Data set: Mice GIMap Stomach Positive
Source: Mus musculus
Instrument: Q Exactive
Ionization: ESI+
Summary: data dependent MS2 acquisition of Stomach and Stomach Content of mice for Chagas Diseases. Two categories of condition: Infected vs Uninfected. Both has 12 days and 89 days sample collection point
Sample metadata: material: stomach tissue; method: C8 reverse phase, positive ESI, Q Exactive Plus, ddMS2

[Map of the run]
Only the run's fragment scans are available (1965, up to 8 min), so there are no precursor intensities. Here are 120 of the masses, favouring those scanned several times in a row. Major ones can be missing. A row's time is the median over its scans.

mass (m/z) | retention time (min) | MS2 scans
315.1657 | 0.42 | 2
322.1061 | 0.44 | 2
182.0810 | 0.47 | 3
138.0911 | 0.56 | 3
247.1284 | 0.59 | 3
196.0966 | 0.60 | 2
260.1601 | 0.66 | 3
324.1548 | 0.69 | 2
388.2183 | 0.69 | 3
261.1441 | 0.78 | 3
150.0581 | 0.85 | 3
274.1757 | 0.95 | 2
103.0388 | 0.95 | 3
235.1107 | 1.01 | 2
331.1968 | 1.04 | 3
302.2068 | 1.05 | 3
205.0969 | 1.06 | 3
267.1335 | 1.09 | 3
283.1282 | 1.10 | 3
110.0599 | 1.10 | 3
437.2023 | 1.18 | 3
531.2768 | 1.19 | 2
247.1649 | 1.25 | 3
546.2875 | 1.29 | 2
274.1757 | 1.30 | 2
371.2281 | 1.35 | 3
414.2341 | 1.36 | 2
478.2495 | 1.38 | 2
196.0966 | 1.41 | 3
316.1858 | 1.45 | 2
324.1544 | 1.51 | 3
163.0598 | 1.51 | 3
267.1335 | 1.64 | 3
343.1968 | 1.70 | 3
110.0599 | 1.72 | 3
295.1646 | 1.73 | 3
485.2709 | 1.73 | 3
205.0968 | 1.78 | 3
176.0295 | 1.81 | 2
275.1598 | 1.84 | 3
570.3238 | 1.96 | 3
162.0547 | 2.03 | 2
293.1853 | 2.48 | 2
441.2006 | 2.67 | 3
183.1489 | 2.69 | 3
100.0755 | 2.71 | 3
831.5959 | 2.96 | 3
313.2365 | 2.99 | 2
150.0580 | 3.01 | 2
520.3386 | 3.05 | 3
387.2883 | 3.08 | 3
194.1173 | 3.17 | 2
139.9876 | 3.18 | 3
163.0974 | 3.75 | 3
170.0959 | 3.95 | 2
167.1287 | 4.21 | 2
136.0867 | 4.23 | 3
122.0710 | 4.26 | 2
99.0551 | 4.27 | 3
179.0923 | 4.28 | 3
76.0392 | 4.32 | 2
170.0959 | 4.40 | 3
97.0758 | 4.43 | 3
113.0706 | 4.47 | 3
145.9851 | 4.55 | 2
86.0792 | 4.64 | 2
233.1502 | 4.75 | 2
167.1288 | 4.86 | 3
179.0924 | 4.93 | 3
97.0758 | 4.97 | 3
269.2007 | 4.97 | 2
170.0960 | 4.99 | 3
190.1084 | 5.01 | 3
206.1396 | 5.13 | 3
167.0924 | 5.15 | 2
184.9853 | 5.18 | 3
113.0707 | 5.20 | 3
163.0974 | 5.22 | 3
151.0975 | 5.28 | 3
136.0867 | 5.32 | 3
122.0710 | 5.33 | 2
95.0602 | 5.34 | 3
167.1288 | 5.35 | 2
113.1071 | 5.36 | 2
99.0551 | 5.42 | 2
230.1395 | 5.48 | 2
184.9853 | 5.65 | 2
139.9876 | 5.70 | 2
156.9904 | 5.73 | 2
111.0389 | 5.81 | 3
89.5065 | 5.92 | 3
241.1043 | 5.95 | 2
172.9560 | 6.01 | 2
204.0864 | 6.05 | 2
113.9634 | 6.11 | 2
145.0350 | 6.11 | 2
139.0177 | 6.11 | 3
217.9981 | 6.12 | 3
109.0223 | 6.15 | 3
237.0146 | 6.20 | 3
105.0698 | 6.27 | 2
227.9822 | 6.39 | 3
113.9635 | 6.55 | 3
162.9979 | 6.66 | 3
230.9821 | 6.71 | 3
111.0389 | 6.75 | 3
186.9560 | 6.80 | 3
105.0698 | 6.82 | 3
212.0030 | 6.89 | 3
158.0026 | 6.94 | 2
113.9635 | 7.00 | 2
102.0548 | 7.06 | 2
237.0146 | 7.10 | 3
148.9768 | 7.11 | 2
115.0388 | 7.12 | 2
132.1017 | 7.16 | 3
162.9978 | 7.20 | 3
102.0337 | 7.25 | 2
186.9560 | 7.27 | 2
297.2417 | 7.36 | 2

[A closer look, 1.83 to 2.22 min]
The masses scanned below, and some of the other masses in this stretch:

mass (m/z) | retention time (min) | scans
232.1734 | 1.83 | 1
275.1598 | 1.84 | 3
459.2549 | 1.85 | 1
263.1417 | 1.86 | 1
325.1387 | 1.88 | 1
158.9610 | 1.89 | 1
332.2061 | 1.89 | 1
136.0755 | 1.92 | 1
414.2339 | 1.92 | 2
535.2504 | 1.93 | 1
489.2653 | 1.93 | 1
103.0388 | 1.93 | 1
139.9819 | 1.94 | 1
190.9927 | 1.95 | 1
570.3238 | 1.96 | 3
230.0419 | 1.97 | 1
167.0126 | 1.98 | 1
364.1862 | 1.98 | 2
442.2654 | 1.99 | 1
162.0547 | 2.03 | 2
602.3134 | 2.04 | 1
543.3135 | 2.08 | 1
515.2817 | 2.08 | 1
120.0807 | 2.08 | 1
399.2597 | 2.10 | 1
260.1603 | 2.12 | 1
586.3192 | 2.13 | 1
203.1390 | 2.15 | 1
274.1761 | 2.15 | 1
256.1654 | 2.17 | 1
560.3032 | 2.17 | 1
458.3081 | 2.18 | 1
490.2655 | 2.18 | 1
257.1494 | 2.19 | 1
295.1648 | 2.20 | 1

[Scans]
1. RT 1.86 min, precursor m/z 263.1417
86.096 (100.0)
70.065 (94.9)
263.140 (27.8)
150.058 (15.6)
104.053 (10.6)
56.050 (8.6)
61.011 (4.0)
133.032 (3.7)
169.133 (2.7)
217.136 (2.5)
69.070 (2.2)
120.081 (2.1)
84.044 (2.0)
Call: C11H23N2O3S+; most likely C11H22N2O3S as [M+H]+. No structure assigned. Estimated probability 0.95.
Peak formulas, by exact mass:
  263.140: C11H23N2O3S+ (precursor)
  150.058: C5H12NO2S+
  104.053: C4H10NS+
  86.096: C5H12N+
  70.065: C4H8N+
  61.011: C2H5S+
  56.050: C3H6N+
Ranked candidates for C11H22N2O3S [M+H]+:
  Leu-met, CSCCC(NC(=O)C(N)CC(C)C)C(=O)O: 0.17
  H-Ile-Met-OH, CCC(C)C(N)C(=O)NC(CCSC)C(=O)O: 0.07
  not listed: 0.76

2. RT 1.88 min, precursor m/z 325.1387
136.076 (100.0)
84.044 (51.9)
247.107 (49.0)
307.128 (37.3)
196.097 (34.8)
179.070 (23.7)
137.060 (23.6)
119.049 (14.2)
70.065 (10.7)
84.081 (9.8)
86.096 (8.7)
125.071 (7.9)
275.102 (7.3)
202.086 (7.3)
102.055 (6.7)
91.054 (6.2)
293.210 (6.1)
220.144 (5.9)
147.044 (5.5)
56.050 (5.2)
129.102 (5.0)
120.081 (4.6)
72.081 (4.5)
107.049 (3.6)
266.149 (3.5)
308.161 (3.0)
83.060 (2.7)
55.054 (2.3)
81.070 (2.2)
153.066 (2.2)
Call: Level 3: related to the [M+H]+ ion of alpha-Glutamyl-Tyrosine, NC(CCC(=O)O)C(=O)NC(Cc1ccc(O)cc1)C(=O)O, with +CH2 (+14.0157 Da). That gives C15H20N2O6 ([M+H]+). The scaffold is a hypothesis.
Peak formulas, by exact mass:
  307.128: C15H19N2O5+ (loss of H2O)
  247.107: C13H15N2O3+ (loss of C2H6O3)
  202.086: C12H12NO2+
  196.097: C10H14NO3+
  179.070: C10H11O3+
  153.066: C7H9N2O2+
  147.044: C9H7O2+
  137.060: C8H9O2+
  136.076: C8H10NO+
  129.102: C6H13N2O+
  120.081: C8H10N+
  119.049: C8H7O+
  107.049: C7H7O+
  102.055: C4H8NO2+
  91.054: C7H7+
  86.096: C5H12N+
  84.081: C5H10N+
  84.044: C4H6NO+
  83.060: C4H7N2+

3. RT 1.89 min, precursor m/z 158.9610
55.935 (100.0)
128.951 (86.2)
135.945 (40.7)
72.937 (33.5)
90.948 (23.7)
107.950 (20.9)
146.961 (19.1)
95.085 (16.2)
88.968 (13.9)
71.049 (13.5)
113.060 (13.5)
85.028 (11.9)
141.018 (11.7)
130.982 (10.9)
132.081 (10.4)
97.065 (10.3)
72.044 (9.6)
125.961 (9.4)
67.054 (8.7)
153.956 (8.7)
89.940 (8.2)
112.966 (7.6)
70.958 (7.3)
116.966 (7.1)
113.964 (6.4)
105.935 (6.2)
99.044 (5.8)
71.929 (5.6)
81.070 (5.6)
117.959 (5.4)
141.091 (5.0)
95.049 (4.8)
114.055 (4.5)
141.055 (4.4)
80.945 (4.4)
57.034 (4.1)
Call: Reads as inorganic or metal-containing ion. Estimated probability 0.80.

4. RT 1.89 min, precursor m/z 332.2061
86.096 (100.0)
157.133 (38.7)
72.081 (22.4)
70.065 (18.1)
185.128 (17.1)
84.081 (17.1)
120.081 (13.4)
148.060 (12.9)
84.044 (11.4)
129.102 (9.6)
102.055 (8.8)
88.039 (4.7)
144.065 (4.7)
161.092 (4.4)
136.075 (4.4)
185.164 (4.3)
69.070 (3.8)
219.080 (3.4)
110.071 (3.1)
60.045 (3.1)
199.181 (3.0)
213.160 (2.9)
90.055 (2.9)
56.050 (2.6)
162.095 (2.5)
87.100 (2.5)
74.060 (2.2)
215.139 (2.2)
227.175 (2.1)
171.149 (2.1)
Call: Ion formula probably C16H30NO6+. This scan alone may not settle the call. Estimated probability 0.69.
Peak formulas, by exact mass:
  148.060: C5H10NO4+
  144.065: C6H10NO3+
  136.075: C8H10NO+
  120.081: C8H10N+
  102.055: C4H8NO2+
  88.039: C3H6NO2+
  86.096: C5H12N+
  84.081: C5H10N+
  84.044: C4H6NO+
  72.081: C4H10N+
  70.065: C4H8N+

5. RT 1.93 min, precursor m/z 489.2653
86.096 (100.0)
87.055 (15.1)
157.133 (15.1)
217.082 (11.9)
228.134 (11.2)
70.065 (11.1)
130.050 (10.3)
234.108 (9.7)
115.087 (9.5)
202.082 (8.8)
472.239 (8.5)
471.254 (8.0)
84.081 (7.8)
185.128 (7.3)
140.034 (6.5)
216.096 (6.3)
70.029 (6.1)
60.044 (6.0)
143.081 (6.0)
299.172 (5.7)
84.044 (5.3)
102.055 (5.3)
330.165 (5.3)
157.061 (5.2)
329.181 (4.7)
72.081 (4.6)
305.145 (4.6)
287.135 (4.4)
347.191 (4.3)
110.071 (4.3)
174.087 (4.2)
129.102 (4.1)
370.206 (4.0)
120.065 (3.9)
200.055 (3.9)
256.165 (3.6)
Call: Ion formula probably C20H37N6O8+. This ion alone may not settle the call. Estimated probability 0.76.
Peak formulas, by exact mass:
  472.239: C20H34N5O8+ (loss of NH3)
  471.254: C20H35N6O7+ (loss of H2O)
  347.191: C14H27N4O6+
  330.165: C14H24N3O6+
  329.181: C14H25N4O5+
  305.145: C11H21N4O6+
  299.172: C13H23N4O4+
  287.135: C11H19N4O5+
  234.108: C8H16N3O5+
  228.134: C10H18N3O3+
  217.082: C8H13N2O5+
  202.082: C7H12N3O4+
  185.128: C9H17N2O2+
  174.087: C6H12N3O3+
  157.133: C8H17N2O+
  157.061: C6H9N2O3+
  143.081: C6H11N2O2+
  140.034: C6H6NO3+
  130.050: C5H8NO3+
  129.102: C6H13N2O+
  115.087: C5H11N2O+
  110.071: C5H8N3+
  102.055: C4H8NO2+
  87.055: C3H7N2O+
  86.096: C5H12N+
  84.081: C5H10N+
  84.044: C4H6NO+
  72.081: C4H10N+
  70.065: C4H8N+
  70.029: C3H4NO+
  60.044: C2H6NO+

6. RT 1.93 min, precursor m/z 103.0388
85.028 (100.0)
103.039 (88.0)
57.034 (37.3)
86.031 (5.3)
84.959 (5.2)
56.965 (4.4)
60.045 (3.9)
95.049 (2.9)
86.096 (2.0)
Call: Ion formula probably C4H7O3+. Estimated probability 0.58.
Peak formulas, by exact mass:
  103.039: C4H7O3+ (precursor)
  85.028: C4H5O2+ (loss of H2O)
  57.034: C3H5O+ (loss of CH2O2)

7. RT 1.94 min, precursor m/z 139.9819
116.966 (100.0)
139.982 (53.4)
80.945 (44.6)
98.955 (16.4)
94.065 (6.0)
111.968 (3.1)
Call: Reads as inorganic or metal-containing ion. Estimated probability 0.80.

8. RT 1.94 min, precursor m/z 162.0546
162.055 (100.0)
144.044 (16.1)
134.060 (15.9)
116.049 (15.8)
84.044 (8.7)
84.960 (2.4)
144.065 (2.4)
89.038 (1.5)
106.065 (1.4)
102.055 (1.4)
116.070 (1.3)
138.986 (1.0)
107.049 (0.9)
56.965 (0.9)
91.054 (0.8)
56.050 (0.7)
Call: C9H8NO2+; most likely C9H7NO2 as [M+H]+. No structure assigned. Estimated probability 0.93.
Peak formulas, by exact mass:
  162.055: C9H8NO2+ (precursor)
  144.044: C9H6NO+ (loss of H2O)
  134.060: C8H8NO+ (loss of CO)
  116.049: C8H6N+ (loss of CH2O2)
  107.049: C7H7O+ (loss of C2HNO)
  106.065: C7H8N+ (loss of C2O2)
  91.054: C7H7+ (loss of C2HNO2)
  89.038: C7H5+ (loss of C2H3NO2)
Ranked candidates for C9H7NO2 [M+H]+:
  Quinoline-4,8-diol, Oc1ccnc2c(O)cccc12: 0.06
  quinoline-2,6-diol, Oc1ccc2nc(O)ccc2c1: 0.05
  1,5-isoquinolinediol, O=c1[nH]ccc2c(O)cccc12: 0.04
  4,6-Dihydroxyquinoline, O=c1cc[nH]c2ccc(O)cc12: 0.04
  not listed: 0.81

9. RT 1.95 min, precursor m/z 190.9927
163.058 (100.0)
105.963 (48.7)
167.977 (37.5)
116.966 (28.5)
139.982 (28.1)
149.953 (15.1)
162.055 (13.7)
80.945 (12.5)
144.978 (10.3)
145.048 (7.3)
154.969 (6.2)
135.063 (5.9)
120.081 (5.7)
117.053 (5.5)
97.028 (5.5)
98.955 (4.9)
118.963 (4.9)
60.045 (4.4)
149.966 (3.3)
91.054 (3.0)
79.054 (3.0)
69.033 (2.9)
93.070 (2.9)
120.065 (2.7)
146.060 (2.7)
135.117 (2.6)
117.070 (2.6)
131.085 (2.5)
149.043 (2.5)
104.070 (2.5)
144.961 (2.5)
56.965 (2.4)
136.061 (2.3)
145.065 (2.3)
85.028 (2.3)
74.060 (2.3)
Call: Reads as inorganic or metal-containing ion. This scan alone may not settle the call. Estimated probability 0.78.

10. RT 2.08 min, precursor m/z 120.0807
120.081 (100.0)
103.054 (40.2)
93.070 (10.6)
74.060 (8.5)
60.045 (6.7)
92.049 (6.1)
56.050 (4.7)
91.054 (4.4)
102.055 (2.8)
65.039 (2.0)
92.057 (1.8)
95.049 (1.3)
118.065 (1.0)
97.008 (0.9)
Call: Ion formula C8H10N+; adduct and structure open. May be an in-source fragment. Estimated probability 1.00.
Peak formulas, by exact mass:
  120.081: C8H10N+ (precursor)
  103.054: C8H7+ (loss of NH3)
  93.070: C7H9+ (loss of HCN)
  92.049: C6H6N+ (loss of C2H4)
  91.054: C7H7+ (loss of CH3N)
  65.039: C5H5+ (loss of C3H5N)
  56.050: C3H6N+ (loss of C5H4)

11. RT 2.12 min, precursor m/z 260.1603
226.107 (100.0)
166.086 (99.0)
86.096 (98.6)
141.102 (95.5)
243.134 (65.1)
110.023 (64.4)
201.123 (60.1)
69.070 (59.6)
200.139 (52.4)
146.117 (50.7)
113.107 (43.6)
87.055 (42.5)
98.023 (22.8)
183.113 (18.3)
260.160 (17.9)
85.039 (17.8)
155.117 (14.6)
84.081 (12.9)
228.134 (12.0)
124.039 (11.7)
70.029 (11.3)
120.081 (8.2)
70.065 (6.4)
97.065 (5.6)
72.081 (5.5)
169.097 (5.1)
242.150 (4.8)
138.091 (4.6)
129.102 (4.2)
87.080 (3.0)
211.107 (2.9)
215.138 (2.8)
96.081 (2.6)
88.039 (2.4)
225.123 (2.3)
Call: C11H22N3O4+; most likely C11H21N3O4 as [M+H]+. No structure assigned. Estimated probability 0.99.
Peak formulas, by exact mass:
  260.160: C11H22N3O4+ (precursor)
  243.134: C11H19N2O4+ (loss of NH3)
  242.150: C11H20N3O3+ (loss of H2O)
  228.134: C10H18N3O3+ (loss of CH4O)
  201.123: C9H17N2O3+ (loss of C2H5NO)
  200.139: C9H18N3O2+ (loss of C2H4O2)
  183.113: C9H15N2O2+ (loss of C2H7NO2)
  169.097: C8H13N2O2+ (loss of C3H9NO2)
  166.086: C9H12NO2+
  155.117: C8H15N2O+
  146.117: C7H16NO2+
  141.102: C7H13N2O+
  138.091: C8H12NO+
  129.102: C6H13N2O+
  124.039: C6H6NO2+
  120.081: C8H10N+
  113.107: C6H13N2+
  110.023: C5H4NO2+
  98.023: C4H4NO2+
  97.065: C6H9O+
  87.055: C3H7N2O+
  86.096: C5H12N+
  85.039: C3H5N2O+
  84.081: C5H10N+
  72.081: C4H10N+
  70.065: C4H8N+
  70.029: C3H4NO+
  69.070: C5H9+
Ranked candidates for C11H21N3O4 [M+H]+:
  CCC(C)C(NC(=O)C(N)CC(N)=O)C(=O)OC (in silico): 0.10
  not listed: 0.90

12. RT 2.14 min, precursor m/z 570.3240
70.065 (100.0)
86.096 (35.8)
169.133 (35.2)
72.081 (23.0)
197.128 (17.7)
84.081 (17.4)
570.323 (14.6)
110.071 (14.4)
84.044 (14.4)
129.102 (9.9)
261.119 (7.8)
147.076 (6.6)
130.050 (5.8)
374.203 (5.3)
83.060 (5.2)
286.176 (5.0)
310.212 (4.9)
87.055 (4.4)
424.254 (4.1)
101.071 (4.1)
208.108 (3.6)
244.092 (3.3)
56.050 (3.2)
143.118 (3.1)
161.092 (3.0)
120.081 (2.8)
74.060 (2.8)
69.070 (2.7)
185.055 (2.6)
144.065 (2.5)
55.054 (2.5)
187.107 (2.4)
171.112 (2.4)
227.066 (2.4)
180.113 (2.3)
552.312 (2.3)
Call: C25H44N7O8+; most likely C25H43N7O8 as [M+H]+. No structure assigned. Estimated probability 0.98.
Peak formulas, by exact mass:
  570.323: C25H44N7O8+ (precursor)
  424.254: C20H34N5O5+
  374.203: C15H28N5O6+
  310.212: C16H28N3O3+
  286.176: C13H24N3O4+
  261.119: C9H17N4O5+
  197.128: C10H17N2O2+
  169.133: C9H17N2O+
  147.076: C5H11N2O3+
  130.050: C5H8NO3+
  129.102: C6H13N2O+
  110.071: C5H8N3+
  101.071: C4H9N2O+
  87.055: C3H7N2O+
  86.096: C5H12N+
  84.081: C5H10N+
  84.044: C4H6NO+
  83.060: C4H7N2+
  72.081: C4H10N+
  70.065: C4H8N+
Ranked candidates for C25H43N7O8 [M+H]+:
  CCC(C)C(NC(=O)C(NC(=O)C1CCCN1)C(C)C)C(=O)NC(CC(N)=O)C(=O)NC(CCC(N)=O)C(=O)O (in silico): 0.16
  not listed: 0.84

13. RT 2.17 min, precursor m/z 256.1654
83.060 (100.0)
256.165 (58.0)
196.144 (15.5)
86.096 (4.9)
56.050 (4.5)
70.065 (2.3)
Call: Ion formula probably C12H22N3O3+. Estimated probability 0.61. Class: Carboxylic acids and derivatives.
Peak formulas, by exact mass:
  256.165: C12H22N3O3+ (precursor)
  196.144: C10H18N3O+ (loss of C2H4O2)
  86.096: C5H12N+
  83.060: C4H7N2+
  56.050: C3H6N+
Ranked candidates for C12H21N3O3 [M+H]+:
  COC(=O)C(CC(C)C)NC(=O)C1CCC(N)=N1 (in silico): 0.10
  CCC(C)C(NC(=O)C1CCC(N)=N1)C(=O)OC (in silico): 0.04
  not listed: 0.86

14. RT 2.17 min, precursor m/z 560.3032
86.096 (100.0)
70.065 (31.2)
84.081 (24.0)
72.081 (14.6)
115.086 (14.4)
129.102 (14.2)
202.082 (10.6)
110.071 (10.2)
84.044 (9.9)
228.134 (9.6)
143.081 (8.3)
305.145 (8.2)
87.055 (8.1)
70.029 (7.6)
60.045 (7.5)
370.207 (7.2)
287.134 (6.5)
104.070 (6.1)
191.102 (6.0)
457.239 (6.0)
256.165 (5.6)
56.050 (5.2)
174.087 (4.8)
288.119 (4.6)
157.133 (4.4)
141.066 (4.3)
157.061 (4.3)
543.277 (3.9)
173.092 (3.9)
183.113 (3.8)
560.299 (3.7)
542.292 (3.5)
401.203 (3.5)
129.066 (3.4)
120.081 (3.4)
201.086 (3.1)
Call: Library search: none. Formula: undetermined. Small ions: 143.081 C6H11N2O2+, 129.102 C6H13N2O+, 115.086 C5H11N2O+, 110.071 C5H8N3+, 104.070 C4H10NO2+, 87.055 C3H7N2O+, 86.096 C5H12N+, 84.081 C5H10N+, 84.044 C4H6NO+, 72.081 C4H10N+, 70.065 C4H8N+, 70.029 C3H4NO+, 60.045 C2H6NO+, 56.050 C3H6N+.

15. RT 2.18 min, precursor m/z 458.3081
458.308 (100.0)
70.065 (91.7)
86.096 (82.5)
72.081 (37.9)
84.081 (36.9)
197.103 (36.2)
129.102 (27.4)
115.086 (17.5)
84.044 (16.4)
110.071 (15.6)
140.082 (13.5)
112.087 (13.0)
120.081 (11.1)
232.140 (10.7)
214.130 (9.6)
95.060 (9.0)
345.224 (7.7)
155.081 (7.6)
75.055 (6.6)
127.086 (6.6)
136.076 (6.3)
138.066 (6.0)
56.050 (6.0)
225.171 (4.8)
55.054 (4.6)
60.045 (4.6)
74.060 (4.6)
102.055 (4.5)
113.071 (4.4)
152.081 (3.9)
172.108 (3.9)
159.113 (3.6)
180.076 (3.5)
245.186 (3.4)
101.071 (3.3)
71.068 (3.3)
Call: Ion formula probably C20H40N7O5+. Estimated probability 0.72.
Peak formulas, by exact mass:
  458.308: C20H40N7O5+ (precursor)
  345.224: C14H29N6O4+
  232.140: C8H18N5O3+
  225.171: C11H21N4O+
  214.130: C8H16N5O2+
  197.103: C8H13N4O2+
  172.108: C7H14N3O2+
  155.081: C7H11N2O2+
  152.081: C7H10N3O+
  140.082: C6H10N3O+
  138.066: C6H8N3O+
  136.076: C8H10NO+
  129.102: C6H13N2O+
  127.086: C6H11N2O+
  120.081: C8H10N+
  115.086: C5H11N2O+
  113.071: C5H9N2O+
  112.087: C5H10N3+
  110.071: C5H8N3+
  102.055: C4H8NO2+
  95.060: C5H7N2+
  86.096: C5H12N+
  84.081: C5H10N+
  84.044: C4H6NO+
  75.055: C2H7N2O+
  74.060: C3H8NO+
  72.081: C4H10N+
  70.065: C4H8N+
  60.045: C2H6NO+
  56.050: C3H6N+
  55.054: C4H7+

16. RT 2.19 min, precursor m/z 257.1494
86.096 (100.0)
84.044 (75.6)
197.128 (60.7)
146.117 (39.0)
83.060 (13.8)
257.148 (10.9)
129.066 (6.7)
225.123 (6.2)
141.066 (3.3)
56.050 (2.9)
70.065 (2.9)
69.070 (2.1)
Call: C12H21N2O4+; most likely C12H20N2O4 as [M+H]+. No structure assigned. Estimated probability 0.71.
Peak formulas, by exact mass:
  257.148: C12H21N2O4+ (precursor)
  225.123: C11H17N2O3+ (loss of CH4O)
  197.128: C10H17N2O2+ (loss of C2H4O2)
  146.117: C7H16NO2+
  129.066: C5H9N2O2+
  86.096: C5H12N+
  84.044: C4H6NO+
  83.060: C4H7N2+
Ranked candidates for C12H20N2O4 [M+H]+:
  Pyroglutamylleucine methyl ester, COC(=O)C(CC(C)C)NC(=O)C1CCC(=O)N1: 0.18
  not listed: 0.82

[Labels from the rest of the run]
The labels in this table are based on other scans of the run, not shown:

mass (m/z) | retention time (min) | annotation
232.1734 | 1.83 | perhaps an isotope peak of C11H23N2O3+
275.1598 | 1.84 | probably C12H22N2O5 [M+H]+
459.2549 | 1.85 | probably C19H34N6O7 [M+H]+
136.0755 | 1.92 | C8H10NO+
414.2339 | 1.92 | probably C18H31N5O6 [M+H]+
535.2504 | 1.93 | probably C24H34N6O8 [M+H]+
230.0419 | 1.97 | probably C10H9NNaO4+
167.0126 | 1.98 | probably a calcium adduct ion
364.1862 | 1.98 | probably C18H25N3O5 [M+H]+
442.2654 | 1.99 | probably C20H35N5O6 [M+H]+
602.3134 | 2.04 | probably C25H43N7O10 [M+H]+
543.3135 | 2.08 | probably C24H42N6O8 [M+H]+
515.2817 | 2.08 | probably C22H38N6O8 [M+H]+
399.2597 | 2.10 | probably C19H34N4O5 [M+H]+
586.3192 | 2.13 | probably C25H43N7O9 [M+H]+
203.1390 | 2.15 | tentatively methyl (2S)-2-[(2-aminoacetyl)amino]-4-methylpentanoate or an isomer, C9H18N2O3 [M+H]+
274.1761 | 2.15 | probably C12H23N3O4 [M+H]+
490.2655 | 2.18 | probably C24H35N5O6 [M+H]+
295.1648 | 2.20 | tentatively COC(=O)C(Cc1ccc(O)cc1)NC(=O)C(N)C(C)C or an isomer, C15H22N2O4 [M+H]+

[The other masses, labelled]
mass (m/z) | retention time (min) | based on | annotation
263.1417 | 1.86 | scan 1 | probably C11H22N2O3S [M+H]+
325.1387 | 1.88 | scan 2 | probably C15H20N2O6 [M+H]+
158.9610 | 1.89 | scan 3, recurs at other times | probably an inorganic or metal-containing ion (perhaps background, or a peak's tail)
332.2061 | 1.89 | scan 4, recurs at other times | tentatively C16H30NO6+ (perhaps background, or a peak's tail)
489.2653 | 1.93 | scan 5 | tentatively C20H37N6O8+
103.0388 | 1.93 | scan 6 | tentatively C4H7O3+
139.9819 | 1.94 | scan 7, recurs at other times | probably an inorganic or metal-containing ion (perhaps background, or a peak's tail)
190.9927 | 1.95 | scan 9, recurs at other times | probably an inorganic or metal-containing ion (perhaps background, or a peak's tail)
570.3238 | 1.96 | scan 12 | probably C25H43N7O8 [M+H]+
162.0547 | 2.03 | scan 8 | probably C9H7NO2 [M+H]+
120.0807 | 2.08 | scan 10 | C8H10N+
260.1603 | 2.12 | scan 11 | probably C11H21N3O4 [M+H]+
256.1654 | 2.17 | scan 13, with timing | probably [M+H-H2O]+ of the molecule that gives 274.1761 (C12H23N3O4)
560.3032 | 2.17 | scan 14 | unknown
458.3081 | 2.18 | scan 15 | tentatively C20H40N7O5+
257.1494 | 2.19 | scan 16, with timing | probably [M+H-NH3]+ of the molecule that gives 274.1761 (C12H23N3O4)

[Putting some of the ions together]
- At 2.15 min, 3 masses probably come from one molecule, C12H23N3O4: 274.1761 [M+H]+, 256.1654 [M+H-H2O]+ and 257.1494 [M+H-NH3]+.